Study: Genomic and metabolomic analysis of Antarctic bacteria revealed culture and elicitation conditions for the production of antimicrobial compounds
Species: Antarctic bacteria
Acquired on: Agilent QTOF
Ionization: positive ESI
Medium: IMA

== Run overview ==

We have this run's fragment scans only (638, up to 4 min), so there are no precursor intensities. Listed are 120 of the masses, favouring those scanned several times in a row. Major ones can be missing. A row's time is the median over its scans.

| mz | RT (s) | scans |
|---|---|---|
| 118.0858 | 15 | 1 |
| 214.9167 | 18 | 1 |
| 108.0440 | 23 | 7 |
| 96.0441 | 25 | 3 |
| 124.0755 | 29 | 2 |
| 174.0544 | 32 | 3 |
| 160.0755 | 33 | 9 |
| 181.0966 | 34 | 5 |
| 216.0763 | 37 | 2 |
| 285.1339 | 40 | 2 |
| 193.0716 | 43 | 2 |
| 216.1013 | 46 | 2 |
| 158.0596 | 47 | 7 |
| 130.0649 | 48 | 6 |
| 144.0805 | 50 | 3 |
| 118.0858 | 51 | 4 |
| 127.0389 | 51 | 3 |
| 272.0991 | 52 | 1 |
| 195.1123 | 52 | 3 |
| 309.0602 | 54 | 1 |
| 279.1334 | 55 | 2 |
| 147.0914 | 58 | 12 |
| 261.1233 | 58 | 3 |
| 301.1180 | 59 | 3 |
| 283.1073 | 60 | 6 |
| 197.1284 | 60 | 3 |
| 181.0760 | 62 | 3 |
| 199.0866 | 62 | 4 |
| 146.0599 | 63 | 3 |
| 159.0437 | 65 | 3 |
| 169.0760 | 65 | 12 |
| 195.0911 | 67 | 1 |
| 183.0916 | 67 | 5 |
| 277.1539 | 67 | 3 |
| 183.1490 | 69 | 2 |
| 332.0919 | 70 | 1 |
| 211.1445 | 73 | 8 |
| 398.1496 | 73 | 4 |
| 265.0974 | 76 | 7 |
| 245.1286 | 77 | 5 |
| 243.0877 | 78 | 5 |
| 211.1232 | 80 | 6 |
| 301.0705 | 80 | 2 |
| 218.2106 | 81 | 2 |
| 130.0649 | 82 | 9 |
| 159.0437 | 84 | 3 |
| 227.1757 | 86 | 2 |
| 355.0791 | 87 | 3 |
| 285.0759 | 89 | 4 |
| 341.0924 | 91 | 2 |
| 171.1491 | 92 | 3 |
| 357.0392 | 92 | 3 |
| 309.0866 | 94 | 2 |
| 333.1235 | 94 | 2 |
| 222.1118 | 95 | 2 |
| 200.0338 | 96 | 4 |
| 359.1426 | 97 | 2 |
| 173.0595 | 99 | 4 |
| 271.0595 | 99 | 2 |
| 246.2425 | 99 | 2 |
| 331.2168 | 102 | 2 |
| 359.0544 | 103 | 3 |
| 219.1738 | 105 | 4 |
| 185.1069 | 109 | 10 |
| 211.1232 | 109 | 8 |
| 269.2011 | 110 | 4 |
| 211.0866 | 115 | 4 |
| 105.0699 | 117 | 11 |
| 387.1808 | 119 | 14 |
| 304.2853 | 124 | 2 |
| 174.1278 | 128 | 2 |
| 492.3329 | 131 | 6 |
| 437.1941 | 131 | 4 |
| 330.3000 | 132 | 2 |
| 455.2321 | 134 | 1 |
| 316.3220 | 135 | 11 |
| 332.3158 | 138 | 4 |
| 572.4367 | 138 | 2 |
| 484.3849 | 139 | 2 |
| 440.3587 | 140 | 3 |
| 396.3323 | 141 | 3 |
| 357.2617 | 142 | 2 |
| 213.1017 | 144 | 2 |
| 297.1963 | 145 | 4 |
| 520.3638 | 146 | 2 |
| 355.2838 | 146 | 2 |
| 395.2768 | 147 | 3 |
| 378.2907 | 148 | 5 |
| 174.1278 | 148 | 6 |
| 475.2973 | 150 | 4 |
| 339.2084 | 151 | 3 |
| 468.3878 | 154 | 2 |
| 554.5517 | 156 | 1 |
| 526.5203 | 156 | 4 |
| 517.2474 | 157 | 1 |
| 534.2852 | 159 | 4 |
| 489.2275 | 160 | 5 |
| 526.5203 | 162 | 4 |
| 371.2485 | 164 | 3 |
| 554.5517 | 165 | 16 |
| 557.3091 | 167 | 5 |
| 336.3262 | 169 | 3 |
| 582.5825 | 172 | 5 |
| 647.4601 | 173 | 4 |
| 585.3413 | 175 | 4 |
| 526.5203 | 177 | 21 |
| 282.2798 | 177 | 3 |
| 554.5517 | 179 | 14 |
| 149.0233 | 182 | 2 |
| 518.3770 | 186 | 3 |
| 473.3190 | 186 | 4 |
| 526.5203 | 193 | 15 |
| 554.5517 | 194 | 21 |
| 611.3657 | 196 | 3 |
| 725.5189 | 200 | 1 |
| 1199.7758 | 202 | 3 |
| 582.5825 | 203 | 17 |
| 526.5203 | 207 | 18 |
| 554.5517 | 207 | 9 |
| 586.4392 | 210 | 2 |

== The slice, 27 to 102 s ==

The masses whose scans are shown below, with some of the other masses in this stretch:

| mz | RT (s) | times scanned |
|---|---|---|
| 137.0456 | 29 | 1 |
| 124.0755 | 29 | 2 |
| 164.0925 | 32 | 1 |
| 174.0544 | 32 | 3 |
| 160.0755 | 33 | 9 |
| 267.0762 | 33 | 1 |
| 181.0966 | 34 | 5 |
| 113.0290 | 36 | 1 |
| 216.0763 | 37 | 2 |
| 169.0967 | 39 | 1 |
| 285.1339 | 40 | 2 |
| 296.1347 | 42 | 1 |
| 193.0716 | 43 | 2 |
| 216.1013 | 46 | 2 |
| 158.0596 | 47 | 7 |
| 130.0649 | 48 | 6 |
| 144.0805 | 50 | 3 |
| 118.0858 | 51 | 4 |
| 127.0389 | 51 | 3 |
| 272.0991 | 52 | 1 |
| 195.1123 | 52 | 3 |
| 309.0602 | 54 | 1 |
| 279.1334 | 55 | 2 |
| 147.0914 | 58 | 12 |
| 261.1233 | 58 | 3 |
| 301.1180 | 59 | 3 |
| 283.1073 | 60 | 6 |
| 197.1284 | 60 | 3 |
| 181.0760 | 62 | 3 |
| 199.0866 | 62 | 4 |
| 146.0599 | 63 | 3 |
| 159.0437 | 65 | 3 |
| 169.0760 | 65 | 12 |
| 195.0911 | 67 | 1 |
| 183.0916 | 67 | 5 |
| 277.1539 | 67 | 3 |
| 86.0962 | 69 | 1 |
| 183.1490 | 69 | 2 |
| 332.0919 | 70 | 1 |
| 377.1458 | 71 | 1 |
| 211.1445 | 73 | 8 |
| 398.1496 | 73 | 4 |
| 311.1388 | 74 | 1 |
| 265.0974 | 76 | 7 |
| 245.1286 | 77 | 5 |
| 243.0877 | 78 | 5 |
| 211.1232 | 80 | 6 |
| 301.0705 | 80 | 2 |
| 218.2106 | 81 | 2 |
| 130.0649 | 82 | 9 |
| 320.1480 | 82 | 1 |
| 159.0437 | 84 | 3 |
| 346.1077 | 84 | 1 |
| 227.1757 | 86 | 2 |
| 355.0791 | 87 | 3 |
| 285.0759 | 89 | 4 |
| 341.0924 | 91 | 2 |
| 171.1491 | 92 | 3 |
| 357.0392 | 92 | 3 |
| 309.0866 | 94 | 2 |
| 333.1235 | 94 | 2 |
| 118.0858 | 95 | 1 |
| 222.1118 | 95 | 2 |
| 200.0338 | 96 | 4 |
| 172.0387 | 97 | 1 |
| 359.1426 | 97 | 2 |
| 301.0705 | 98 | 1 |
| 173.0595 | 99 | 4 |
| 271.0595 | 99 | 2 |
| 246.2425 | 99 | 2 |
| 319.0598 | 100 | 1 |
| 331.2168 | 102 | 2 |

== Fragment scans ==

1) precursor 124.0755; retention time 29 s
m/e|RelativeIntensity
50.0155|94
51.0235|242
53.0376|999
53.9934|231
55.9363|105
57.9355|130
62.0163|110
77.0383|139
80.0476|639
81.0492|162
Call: Likely formula C7H9NO ([M+H]+, ion C7H10NO+). (p = 0.93).
Peak assignments:
  80.0476 = C5H6N+ (loss of C2H4O)
  77.0383 = C6H5+ (loss of CH5NO)
  53.0376 = C4H5+ (loss of C3H5NO)
  51.0235 = C4H3+ (loss of C3H7NO)

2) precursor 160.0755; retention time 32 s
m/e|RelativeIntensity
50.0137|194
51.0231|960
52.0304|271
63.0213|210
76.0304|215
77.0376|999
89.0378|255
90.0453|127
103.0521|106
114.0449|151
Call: Likely formula C10H9NO ([M+H]+, ion C10H10NO+). (p = 0.95).
Peak assignments:
  89.0378 = C7H5+ (loss of C3H5NO)
  77.0376 = C6H5+ (loss of C4H5NO)
  63.0213 = C5H3+ (loss of C5H7NO)
  51.0231 = C4H3+ (loss of C6H7NO)

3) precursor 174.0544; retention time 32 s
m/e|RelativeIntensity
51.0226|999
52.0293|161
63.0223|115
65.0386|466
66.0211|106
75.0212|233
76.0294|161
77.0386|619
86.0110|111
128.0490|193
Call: Composition C10H8NO2+; not identified further. (p = 0.98).
Peak assignments:
  128.0490 = C9H6N+ (loss of CH2O2)
  77.0386 = C6H5+ (loss of C4H3NO2)
  65.0386 = C5H5+ (loss of C5H3NO2)
  63.0223 = C5H3+ (loss of C5H5NO2)
  51.0226 = C4H3+ (loss of C6H5NO2)

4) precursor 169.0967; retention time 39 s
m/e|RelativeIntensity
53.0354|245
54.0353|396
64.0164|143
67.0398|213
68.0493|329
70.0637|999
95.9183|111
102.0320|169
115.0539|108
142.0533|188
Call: Likely formula C8H12N2O2 ([M+H]+, ion C8H13N2O2+). (p = 0.93).
Peak assignments:
  102.0320 = C7H4N+
  70.0637 = C4H8N+ (loss of C4H5NO2)
  68.0493 = C4H6N+ (loss of C4H7NO2)
  64.0164 = C4H2N+ (loss of C4H11NO2)
  54.0353 = C3H4N+ (loss of C5H9NO2)

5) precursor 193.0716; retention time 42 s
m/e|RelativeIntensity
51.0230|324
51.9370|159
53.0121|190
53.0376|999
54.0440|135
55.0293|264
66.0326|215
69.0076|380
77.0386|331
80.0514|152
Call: Formula only (level 4): C8H8N4O2, [M+H]+.
Peak assignments:
  77.0386 = C6H5+ (loss of C2H4N4O2)
  69.0076 = C2HN2O+ (loss of C6H8N2O)
  66.0326 = C4H4N+ (loss of C4H5N3O2)
  55.0293 = C2H3N2+ (loss of C6H6N2O2)
  53.0376 = C4H5+ (loss of C4H4N4O2)
  53.0121 = C2HN2+ (loss of C6H8N2O2)
  51.0230 = C4H3+ (loss of C4H6N4O2)

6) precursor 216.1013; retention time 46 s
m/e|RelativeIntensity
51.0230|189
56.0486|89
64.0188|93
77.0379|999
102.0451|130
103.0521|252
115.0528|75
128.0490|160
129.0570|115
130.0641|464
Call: Tentative composition C13H14NO2+. (p = 0.74).
Peak assignments:
  130.0641 = C9H8N+ (loss of C4H6O2)
  128.0490 = C9H6N+ (loss of C4H8O2)
  115.0528 = C9H7+ (loss of C4H7NO2)
  77.0379 = C6H5+ (loss of C7H9NO2)
  64.0188 = C4H2N+ (loss of C9H12O2)
  56.0486 = C3H6N+ (loss of C10H8O2)
  51.0230 = C4H3+ (loss of C9H11NO2)

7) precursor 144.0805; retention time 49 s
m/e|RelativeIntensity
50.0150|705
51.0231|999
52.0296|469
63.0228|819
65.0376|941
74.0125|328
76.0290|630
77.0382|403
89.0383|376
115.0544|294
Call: Composition C10H10N+; not identified further. (p = 1.00).
Peak assignments:
  115.0544 = C9H7+ (loss of CH3N)
  89.0383 = C7H5+ (loss of C3H5N)
  77.0382 = C6H5+ (loss of C4H5N)
  65.0376 = C5H5+ (loss of C5H5N)
  63.0228 = C5H3+ (loss of C5H7N)
  51.0231 = C4H3+ (loss of C6H7N)

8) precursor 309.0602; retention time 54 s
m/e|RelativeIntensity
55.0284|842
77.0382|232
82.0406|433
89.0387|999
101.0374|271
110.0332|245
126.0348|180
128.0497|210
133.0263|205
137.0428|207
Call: Low-mass fragments fit 128.0497 C9H6N+, 110.0332 C4H4N3O+, 89.0387 C7H5+, 55.0284 C2H3N2+.

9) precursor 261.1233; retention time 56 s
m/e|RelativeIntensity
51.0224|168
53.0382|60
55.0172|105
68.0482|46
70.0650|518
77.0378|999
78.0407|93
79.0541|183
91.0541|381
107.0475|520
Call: [M+H]+ of C14H16N2O3: cyclo(tyrosyl-prolyl), O=C1NC(Cc2ccc(O)cc2)C(=O)N2CCCC12, or an isomer much like it. (p = 0.91).
Peak assignments:
  107.0475 = C7H7O+ (loss of C7H10N2O2)
  91.0541 = C7H7+ (loss of C7H10N2O3)
  79.0541 = C6H7+ (loss of C8H10N2O3)
  77.0378 = C6H5+ (loss of C8H12N2O3)
  70.0650 = C4H8N+ (loss of C10H9NO3)
  68.0482 = C4H6N+ (loss of C10H11NO3)
  55.0172 = C3H3O+
  53.0382 = C4H5+
  51.0224 = C4H3+

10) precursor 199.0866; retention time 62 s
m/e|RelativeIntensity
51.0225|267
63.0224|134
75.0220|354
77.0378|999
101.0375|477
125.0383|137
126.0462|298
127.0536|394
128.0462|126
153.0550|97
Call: Likely formula C12H10N2O ([M+H]+, ion C12H11N2O+). (p = 0.97).
Peak assignments:
  127.0536 = C10H7+ (loss of C2H4N2O)
  101.0375 = C8H5+ (loss of C4H6N2O)
  77.0378 = C6H5+ (loss of C6H6N2O)
  63.0224 = C5H3+ (loss of C7H8N2O)
  51.0225 = C4H3+ (loss of C8H8N2O)

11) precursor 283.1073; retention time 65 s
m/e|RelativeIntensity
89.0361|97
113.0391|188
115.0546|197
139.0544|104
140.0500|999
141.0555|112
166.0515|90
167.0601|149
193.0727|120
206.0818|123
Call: Appears at about the same time as scan 9, and together they fit one molecule, C14H16N2O3, as [M+H]+ there and [M+Na]+ here. Without that clue: Likely formula C16H14N2O3 ([M+H]+, ion C16H15N2O3+). (p = 0.94). Likely class: Harmala alkaloids.
Peak assignments:
  206.0818 = C11H12NO3+ (loss of C5H3N)
  167.0601 = C11H7N2+ (loss of C5H8O3)
  140.0500 = C10H6N+ (loss of C6H9NO3)
  139.0544 = C11H7+ (loss of C5H8N2O3)
  115.0546 = C9H7+ (loss of C7H8N2O3)
  113.0391 = C9H5+ (loss of C7H10N2O3)
Structure candidates for C16H14N2O3 [M+H]+, most likely first:
  COC(=O)CCC(=O)c1nccc2c1[nH]c1ccccc12 (in silico) (6%)
  O=C(O)CCCC(=O)c1nccc2c1[nH]c1ccccc12 (in silico) (4%)
  none of these (90%)

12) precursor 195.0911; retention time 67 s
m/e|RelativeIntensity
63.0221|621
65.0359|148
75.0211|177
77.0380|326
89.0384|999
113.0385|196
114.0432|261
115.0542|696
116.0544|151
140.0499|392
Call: Composition C13H11N2+; not identified further. (p = 1.00).
Peak assignments:
  140.0499 = C10H6N+ (loss of C3H5N)
  115.0542 = C9H7+ (loss of C4H4N2)
  113.0385 = C9H5+ (loss of C4H6N2)
  89.0384 = C7H5+ (loss of C6H6N2)
  77.0380 = C6H5+ (loss of C7H6N2)
  63.0221 = C5H3+ (loss of C8H8N2)

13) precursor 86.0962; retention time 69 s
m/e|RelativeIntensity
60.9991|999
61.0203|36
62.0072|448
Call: Tentative composition C5H12N+. Some main peaks are unassigned, so the spectrum may be mixed.

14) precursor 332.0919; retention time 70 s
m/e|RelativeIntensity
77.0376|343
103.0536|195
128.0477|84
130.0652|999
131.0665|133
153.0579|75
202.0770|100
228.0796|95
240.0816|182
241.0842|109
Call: Low-mass fragments fit 130.0652 C9H8N+. Possible markers: 130.0652 (indole methylene). Candidate ion formulas, none certain: C15H19NNaO4S+, score 0.09.

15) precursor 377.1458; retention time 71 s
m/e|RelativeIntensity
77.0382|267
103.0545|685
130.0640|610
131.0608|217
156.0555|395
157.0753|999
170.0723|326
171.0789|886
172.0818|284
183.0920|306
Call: Low-mass fragments fit 103.0545 C8H7+.

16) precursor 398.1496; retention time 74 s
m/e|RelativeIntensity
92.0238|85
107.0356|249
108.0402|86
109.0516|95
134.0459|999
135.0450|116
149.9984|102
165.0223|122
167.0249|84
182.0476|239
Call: Likely formula C16H23N5O5S ([M+H]+, ion C16H24N5O5S+). (p = 0.81).
Peak assignments:
  135.0450 = C8H7O2+
  109.0516 = C4H5N4+
  107.0356 = C4H3N4+
  92.0238 = C4H2N3+
Structure candidates for C16H23N5O5S [M+H]+, most likely first:
  2-Methylthioribosyl-trans-zeatin, CSc1nc(NCC=C(C)CO)c2ncn(C3OC(CO)C(O)C3O)c2n1 (14%)
  C=C(C)CC(O)Nc1nc(SC)nc2c1ncn2C1OC(CO)C(O)C1O (4%)
  none of these (82%)

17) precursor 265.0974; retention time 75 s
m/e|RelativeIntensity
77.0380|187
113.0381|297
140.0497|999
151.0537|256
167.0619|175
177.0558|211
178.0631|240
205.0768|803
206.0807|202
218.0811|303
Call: Likely formula C16H12N2O2 ([M+H]+, ion C16H13N2O2+). (p = 0.96).
Peak assignments:
  205.0768 = C14H9N2+ (loss of C2H4O2)
  178.0631 = C13H8N+ (loss of C3H5NO2)
  151.0537 = C12H7+ (loss of C4H6N2O2)
  140.0497 = C10H6N+ (loss of C6H7NO2)
  113.0381 = C9H5+ (loss of C7H8N2O2)
  77.0380 = C6H5+ (loss of C10H8N2O2)
Structure candidates for C16H12N2O2 [M+H]+, most likely first:
  Perlolyrine, OCc1ccc(-c2nccc3c2[nH]c2ccccc23)o1 (22%)
  2-(1H-indolizino[8,7-b]indol-2-yl)acetic acid, O=C(O)CC1=Cn2ccc3c4ccccc4nc-3c2C1 (7%)
  [2-(9H-pyrido[3,4-b]indol-1-yl)furan-3-yl]methanol, OCc1ccoc1-c1nccc2c1[nH]c1ccccc12 (3%)
  none of these (68%)

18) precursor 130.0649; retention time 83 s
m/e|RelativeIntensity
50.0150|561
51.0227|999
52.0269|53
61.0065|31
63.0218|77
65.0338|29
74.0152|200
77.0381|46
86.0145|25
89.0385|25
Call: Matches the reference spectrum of Quinoline. Formula C9H7N, ion [M+H]+, structure c1ccc2ncccc2c1. Isomers are not excluded.
Peak assignments:
  77.0381 = C6H5+ phenyl
  63.0218 = C5H3+ (loss of C4H5N)
  51.0227 = C4H3+ (loss of C5H5N)

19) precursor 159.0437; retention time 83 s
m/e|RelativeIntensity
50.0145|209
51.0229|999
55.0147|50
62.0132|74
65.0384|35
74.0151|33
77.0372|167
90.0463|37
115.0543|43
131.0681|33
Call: Composition C10H7O2+; not identified further. (p = 1.00).
Peak assignments:
  115.0543 = C9H7+ (loss of CO2)
  77.0372 = C6H5+ (loss of C4H2O2)
  51.0229 = C4H3+ (loss of C6H4O2)

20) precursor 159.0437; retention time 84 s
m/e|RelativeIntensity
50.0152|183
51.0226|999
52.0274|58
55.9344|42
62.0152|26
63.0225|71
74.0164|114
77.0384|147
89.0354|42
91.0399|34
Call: Composition C10H7O2+; not identified further. (p = 1.00).
Peak assignments:
  77.0384 = C6H5+ (loss of C4H2O2)
  63.0225 = C5H3+ (loss of C5H4O2)
  51.0226 = C4H3+ (loss of C6H4O2)

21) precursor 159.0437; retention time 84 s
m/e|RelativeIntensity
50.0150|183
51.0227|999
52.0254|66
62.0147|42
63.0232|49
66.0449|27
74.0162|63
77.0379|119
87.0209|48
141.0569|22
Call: Composition C10H7O2+; not identified further. (p = 1.00).
Peak assignments:
  77.0379 = C6H5+ (loss of C4H2O2)
  63.0232 = C5H3+ (loss of C5H4O2)
  51.0227 = C4H3+ (loss of C6H4O2)

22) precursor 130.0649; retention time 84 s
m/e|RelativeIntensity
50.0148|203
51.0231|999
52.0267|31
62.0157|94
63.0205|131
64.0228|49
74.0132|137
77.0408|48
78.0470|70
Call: Neutral formula C9H7N ([M+H]+); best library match Quinoline, SMILES c1ccc2ncccc2c1.
Peak assignments:
  51.0231 = C4H3+ (loss of C5H5N)

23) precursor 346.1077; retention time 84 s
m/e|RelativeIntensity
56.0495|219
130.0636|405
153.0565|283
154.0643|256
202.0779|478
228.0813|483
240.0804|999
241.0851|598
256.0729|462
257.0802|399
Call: Likely metal adduct ion. (p = 0.54)

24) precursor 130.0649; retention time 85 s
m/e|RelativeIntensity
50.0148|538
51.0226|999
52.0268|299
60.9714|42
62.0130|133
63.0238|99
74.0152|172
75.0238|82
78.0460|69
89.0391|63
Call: Quinoline, C9H7N, [M+H]+, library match (level 2). SMILES c1ccc2ncccc2c1.
Peak assignments:
  63.0238 = C5H3+ (loss of C4H5N)
  51.0226 = C4H3+ (loss of C5H5N)

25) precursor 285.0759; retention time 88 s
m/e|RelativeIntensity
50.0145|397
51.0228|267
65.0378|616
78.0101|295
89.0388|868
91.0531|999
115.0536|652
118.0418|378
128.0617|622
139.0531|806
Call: Likely formula C16H12O5 ([M+H]+, ion C16H13O5+). (p = 0.99).
Peak assignments:
  139.0531 = C11H7+ (loss of C5H6O5)
  115.0536 = C9H7+ (loss of C7H6O5)
  91.0531 = C7H7+ (loss of C9H6O5)
  89.0388 = C7H5+ (loss of C9H8O5)
  65.0378 = C5H5+
  51.0228 = C4H3+
Structure candidates for C16H12O5 [M+H]+, most likely first:
  Glycitein, COc1cc2c(=O)c(-c3ccc(O)cc3)coc2cc1O (27%)
  none of these (73%)

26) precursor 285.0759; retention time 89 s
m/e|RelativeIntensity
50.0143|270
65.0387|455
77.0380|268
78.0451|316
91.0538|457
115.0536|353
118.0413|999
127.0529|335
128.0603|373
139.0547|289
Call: Likely formula C16H12O5 ([M+H]+, ion C16H13O5+). (p = 0.97).
Peak assignments:
  139.0547 = C11H7+ (loss of C5H6O5)
  127.0529 = C10H7+ (loss of C6H6O5)
  115.0536 = C9H7+ (loss of C7H6O5)
  91.0538 = C7H7+ (loss of C9H6O5)
  77.0380 = C6H5+
  65.0387 = C5H5+
Structure candidates for C16H12O5 [M+H]+, most likely first:
  Glycitein, COc1cc2c(=O)c(-c3ccc(O)cc3)coc2cc1O (27%)
  none of these (73%)

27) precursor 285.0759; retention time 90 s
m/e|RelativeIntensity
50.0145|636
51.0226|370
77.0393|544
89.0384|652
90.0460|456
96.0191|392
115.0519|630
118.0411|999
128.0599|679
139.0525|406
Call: Likely formula C16H12O5 ([M+H]+, ion C16H13O5+). (p = 1.00).
Peak assignments:
  139.0525 = C11H7+ (loss of C5H6O5)
  89.0384 = C7H5+ (loss of C9H8O5)
  77.0393 = C6H5+
  51.0226 = C4H3+
Structure candidates for C16H12O5 [M+H]+, most likely first:
  Glycitein, COc1cc2c(=O)c(-c3ccc(O)cc3)coc2cc1O (46%)
  Genkwanin, COc1cc(O)c2c(=O)cc(-c3ccc(O)cc3)oc2c1 (9%)
  Prunetin, COc1cc(O)c2c(=O)c(-c3ccc(O)cc3)coc2c1 (7%)
  none of these (38%)

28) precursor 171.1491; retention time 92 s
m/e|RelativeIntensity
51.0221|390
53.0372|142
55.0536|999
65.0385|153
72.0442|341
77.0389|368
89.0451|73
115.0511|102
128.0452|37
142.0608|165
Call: Likely formula C9H18N2O ([M+H]+, ion C9H19N2O+). (p = 0.92).
Peak assignments:
  77.0389 = C6H5+
  72.0442 = C3H6NO+ (loss of C6H13N)
  65.0385 = C5H5+
  55.0536 = C4H7+ (loss of C5H12N2O)
  53.0372 = C4H5+ (loss of C5H14N2O)
  51.0221 = C4H3+
Structure candidates for C9H18N2O [M+H]+, most likely first:
  3-Cyclohexyl-1,1-dimethylurea, CN(C)C(=O)NC1CCCCC1 (49%)
  none of these (51%)

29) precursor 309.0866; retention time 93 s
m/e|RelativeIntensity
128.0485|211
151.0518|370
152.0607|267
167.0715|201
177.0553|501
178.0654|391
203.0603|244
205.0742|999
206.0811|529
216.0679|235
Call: Likely formula C17H12N2O4 ([M+H]+, ion C17H13N2O4+). (p = 0.94).
Peak assignments:
  205.0742 = C14H9N2+ (loss of C3H4O4)
  178.0654 = C13H8N+ (loss of C4H5NO4)
  177.0553 = C10H9O3+ (loss of C7H4N2O)
  128.0485 = C9H6N+ (loss of C8H7NO4)
Structure candidates for C17H12N2O4 [M+H]+, most likely first:
  Flazin, O=C(O)c1cc2c([nH]c3ccccc32)c(-c2ccc(CO)o2)n1 (36%)
  O=C(O)C(=Cc1c[nH]c2ncccc12)c1ccc2c(c1)OCO2 (4%)
  none of these (60%)

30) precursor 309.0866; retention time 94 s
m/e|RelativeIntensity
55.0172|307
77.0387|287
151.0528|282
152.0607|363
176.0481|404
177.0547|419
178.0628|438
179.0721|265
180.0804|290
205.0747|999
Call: Likely formula C17H12N2O4 ([M+H]+, ion C17H13N2O4+). (p = 0.92).
Peak assignments:
  205.0747 = C14H9N2+ (loss of C3H4O4)
  180.0804 = C13H10N+ (loss of C4H3NO4)
  178.0628 = C13H8N+ (loss of C4H5NO4)
  177.0547 = C10H9O3+ (loss of C7H4N2O)
  151.0528 = C12H7+ (loss of C5H6N2O4)
  77.0387 = C6H5+
  55.0172 = C3H3O+
Structure candidates for C17H12N2O4 [M+H]+, most likely first:
  Flazin, O=C(O)c1cc2c([nH]c3ccccc32)c(-c2ccc(CO)o2)n1 (36%)
  O=C(O)C(=Cc1c[nH]c2ncccc12)c1ccc2c(c1)OCO2 (4%)
  none of these (60%)

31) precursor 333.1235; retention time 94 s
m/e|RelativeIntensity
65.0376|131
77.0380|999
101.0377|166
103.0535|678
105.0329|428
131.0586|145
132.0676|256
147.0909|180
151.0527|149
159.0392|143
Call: Candidate ion formulas, none certain: C20H17N2O3+, score 0.15.

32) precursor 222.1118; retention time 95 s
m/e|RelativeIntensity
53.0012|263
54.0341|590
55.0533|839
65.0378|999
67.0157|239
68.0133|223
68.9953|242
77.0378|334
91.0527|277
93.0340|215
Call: Likely formula C12H15NO3 ([M+H]+, ion C12H16NO3+). (p = 0.92).
Peak assignments:
  93.0340 = C6H5O+ (loss of C6H11NO2)
  91.0527 = C7H7+ (loss of C5H9NO3)
  77.0378 = C6H5+ (loss of C6H11NO3)
  68.9953 = C3HO2+ (loss of C9H15NO)
  68.0133 = C3H2NO+ (loss of C9H14O2)
  65.0378 = C5H5+ (loss of C7H11NO3)
  55.0533 = C4H7+ (loss of C8H9NO3)
  54.0341 = C3H4N+ (loss of C9H12O3)
  53.0012 = C3HO+ (loss of C9H15NO2)

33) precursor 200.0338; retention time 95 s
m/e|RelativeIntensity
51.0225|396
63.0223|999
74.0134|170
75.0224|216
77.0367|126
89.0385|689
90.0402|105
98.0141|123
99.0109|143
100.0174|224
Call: Likely formula C11H5NO3 ([M+H]+, ion C11H6NO3+). (p = 0.76).
Peak assignments:
  63.0223 = C5H3+ (loss of C6H3NO3)
Structure candidates for C11H5NO3 [M+H]+, most likely first:
  benzo[f][1,2]benzoxazole-4,9-dione, O=C1c2ccccc2C(=O)c2oncc21 (33%)
  benzo[f][1,3]benzoxazole-4,9-dione, O=C1c2ccccc2C(=O)c2ocnc21 (11%)
  furo[3,2-g]quinoline-4,9-dione, O=C1c2cccnc2C(=O)c2occc21 (6%)
  none of these (50%)

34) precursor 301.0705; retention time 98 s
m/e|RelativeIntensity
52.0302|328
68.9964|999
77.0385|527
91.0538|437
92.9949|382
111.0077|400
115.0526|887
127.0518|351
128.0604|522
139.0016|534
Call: Composition C16H13O6+; not identified further. (p = 1.00).
Peak assignments:
  115.0526 = C9H7+ (loss of C7H6O6)
  111.0077 = C5H3O3+ (loss of C11H10O3)
  91.0538 = C7H7+
  77.0385 = C6H5+
  68.9964 = C3HO2+

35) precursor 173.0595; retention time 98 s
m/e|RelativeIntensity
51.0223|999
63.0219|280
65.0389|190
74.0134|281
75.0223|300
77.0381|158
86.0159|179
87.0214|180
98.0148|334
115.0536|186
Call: Composition C11H9O2+; not identified further. (p = 0.98).
Peak assignments:
  115.0536 = C9H7+ (loss of C2H2O2)
  77.0381 = C6H5+ (loss of C5H4O2)
  65.0389 = C5H5+ (loss of C6H4O2)
  63.0219 = C5H3+ (loss of C6H6O2)
  51.0223 = C4H3+ (loss of C7H6O2)

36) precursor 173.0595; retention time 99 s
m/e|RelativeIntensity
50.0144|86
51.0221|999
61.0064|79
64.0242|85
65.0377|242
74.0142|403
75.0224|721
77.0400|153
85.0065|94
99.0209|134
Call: Composition C11H9O2+; not identified further. (p = 0.98).
Peak assignments:
  65.0377 = C5H5+ (loss of C6H4O2)
  51.0221 = C4H3+ (loss of C7H6O2)

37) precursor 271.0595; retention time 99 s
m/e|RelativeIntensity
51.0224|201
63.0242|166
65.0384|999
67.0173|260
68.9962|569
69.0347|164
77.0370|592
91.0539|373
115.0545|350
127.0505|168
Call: Composition C15H11O5+; not identified further. (p = 1.00).
Peak assignments:
  115.0545 = C9H7+ (loss of C6H4O5)
  91.0539 = C7H7+ (loss of C8H4O5)
  77.0370 = C6H5+ (loss of C9H6O5)
  69.0347 = C4H5O+
  68.9962 = C3HO2+
  67.0173 = C4H3O+
  65.0384 = C5H5+
  63.0242 = C5H3+
  51.0224 = C4H3+

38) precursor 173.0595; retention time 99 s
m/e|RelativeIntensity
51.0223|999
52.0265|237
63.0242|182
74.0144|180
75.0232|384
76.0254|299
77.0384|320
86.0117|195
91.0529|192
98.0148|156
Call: Composition C11H9O2+; not identified further. (p = 0.98).
Peak assignments:
  91.0529 = C7H7+ (loss of C4H2O2)
  77.0384 = C6H5+ (loss of C5H4O2)
  63.0242 = C5H3+ (loss of C6H6O2)
  51.0223 = C4H3+ (loss of C7H6O2)

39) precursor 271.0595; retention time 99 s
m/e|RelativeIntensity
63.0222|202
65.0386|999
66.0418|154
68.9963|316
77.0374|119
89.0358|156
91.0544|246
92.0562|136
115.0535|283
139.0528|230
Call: Composition C15H11O5+; not identified further. (p = 1.00).
Peak assignments:
  139.0528 = C11H7+ (loss of C4H4O5)
  115.0535 = C9H7+ (loss of C6H4O5)
  91.0544 = C7H7+ (loss of C8H4O5)
  77.0374 = C6H5+ (loss of C9H6O5)
  68.9963 = C3HO2+
  65.0386 = C5H5+
  63.0222 = C5H3+

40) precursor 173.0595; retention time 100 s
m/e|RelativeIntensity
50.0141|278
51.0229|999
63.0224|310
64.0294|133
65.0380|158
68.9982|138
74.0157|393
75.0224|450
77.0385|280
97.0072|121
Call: Composition C11H9O2+; not identified further. (p = 0.98).
Peak assignments:
  77.0385 = C6H5+ (loss of C5H4O2)
  68.9982 = C3HO2+ (loss of C8H8)
  65.0380 = C5H5+ (loss of C6H4O2)
  63.0224 = C5H3+ (loss of C6H6O2)
  51.0229 = C4H3+ (loss of C7H6O2)

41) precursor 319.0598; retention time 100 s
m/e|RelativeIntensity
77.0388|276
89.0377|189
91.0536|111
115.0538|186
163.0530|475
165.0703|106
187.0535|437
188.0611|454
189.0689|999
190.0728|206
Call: Low-mass fragments fit 77.0388 C6H5+. Candidate ion formulas, none certain: C11H15N2O7S+, score 0.14.

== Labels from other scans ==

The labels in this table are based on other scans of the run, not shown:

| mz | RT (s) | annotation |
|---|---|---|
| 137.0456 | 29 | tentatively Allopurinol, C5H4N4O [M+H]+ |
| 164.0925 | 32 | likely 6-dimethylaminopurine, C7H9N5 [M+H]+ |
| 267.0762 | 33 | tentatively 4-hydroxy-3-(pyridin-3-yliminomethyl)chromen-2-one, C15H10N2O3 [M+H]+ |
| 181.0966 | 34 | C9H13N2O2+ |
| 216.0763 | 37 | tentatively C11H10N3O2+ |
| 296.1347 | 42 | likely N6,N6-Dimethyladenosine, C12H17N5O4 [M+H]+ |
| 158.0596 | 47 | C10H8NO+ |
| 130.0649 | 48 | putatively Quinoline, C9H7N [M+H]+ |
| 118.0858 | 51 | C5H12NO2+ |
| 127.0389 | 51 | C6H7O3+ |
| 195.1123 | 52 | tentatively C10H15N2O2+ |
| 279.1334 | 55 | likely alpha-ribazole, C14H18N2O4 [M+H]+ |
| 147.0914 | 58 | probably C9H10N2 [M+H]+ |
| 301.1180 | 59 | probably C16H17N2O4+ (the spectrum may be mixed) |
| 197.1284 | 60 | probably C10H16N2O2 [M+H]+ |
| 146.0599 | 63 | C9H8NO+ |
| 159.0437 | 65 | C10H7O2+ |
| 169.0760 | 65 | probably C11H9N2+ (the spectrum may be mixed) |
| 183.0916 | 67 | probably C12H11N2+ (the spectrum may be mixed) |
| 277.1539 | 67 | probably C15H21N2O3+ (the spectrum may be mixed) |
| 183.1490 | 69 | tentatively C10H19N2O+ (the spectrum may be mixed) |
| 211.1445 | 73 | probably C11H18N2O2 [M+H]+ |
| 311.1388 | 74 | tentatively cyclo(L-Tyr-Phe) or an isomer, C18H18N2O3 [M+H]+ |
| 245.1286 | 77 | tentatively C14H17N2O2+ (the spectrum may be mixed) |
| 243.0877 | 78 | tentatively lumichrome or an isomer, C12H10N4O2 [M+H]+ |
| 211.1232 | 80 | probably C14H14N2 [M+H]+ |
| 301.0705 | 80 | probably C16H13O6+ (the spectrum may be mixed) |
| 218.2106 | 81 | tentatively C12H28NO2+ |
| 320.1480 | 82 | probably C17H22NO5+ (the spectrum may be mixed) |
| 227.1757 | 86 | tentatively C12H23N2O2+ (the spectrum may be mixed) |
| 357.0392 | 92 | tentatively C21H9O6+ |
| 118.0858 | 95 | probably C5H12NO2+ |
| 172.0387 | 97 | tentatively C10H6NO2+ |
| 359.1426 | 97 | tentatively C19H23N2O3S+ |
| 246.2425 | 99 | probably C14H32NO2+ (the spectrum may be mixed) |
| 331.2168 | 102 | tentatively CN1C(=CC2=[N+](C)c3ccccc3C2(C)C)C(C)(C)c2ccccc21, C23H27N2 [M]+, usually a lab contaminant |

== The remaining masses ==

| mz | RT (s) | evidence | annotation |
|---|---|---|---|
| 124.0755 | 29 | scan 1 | probably C7H9NO [M+H]+ |
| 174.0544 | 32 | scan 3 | C10H8NO2+ |
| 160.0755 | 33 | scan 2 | probably C10H9NO [M+H]+ |
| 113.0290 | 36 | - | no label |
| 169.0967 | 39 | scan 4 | probably C8H12N2O2 [M+H]+ |
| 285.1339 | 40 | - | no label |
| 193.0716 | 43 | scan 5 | probably C8H8N4O2 [M+H]+ |
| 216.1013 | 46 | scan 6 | tentatively C13H14NO2+ |
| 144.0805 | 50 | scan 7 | C10H10N+ |
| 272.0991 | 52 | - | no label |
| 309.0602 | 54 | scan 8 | no label |
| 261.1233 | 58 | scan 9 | cyclo(tyrosyl-prolyl) or an isomer, C14H16N2O3 [M+H]+ |
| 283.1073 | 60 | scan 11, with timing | probably C16H14N2O3 [M+H]+, though it may just be [M+Na]+ of the molecule that gives 261.1233 (cyclo(tyrosyl-prolyl) or an isomer) |
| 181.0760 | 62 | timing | probably [M+H-H2O]+ of the molecule that gives 199.0866 (C12H10N2O) |
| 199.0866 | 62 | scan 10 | probably C12H10N2O [M+H]+ |
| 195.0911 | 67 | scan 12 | C13H11N2+ |
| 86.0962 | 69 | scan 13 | tentatively C5H12N+ (the spectrum may be mixed) |
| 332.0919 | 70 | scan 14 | no label |
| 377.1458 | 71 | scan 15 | no label |
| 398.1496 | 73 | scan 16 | probably C16H23N5O5S [M+H]+ |
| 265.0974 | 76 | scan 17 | probably C16H12N2O2 [M+H]+ |
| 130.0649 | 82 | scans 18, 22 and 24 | putatively Quinoline, C9H7N [M+H]+ |
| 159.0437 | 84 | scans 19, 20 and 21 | C10H7O2+ |
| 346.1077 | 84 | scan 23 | probably a metal adduct ion |
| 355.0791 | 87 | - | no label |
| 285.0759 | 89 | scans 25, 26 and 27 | probably C16H12O5 [M+H]+ |
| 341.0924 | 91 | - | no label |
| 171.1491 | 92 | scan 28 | probably C9H18N2O [M+H]+ |
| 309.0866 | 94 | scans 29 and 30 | probably C17H12N2O4 [M+H]+ |
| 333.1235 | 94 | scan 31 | no label |
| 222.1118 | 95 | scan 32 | probably C12H15NO3 [M+H]+ |
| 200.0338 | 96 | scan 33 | probably C11H5NO3 [M+H]+ |
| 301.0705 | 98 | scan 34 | C16H13O6+ |
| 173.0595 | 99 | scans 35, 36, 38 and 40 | C11H9O2+ |
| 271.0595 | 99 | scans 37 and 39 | C15H11O5+ |
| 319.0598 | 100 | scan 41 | no label |

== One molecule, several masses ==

- At 62 s, 2 masses probably come from one molecule, C12H10N2O: 199.0866 [M+H]+ and 181.0760 [M+H-H2O]+.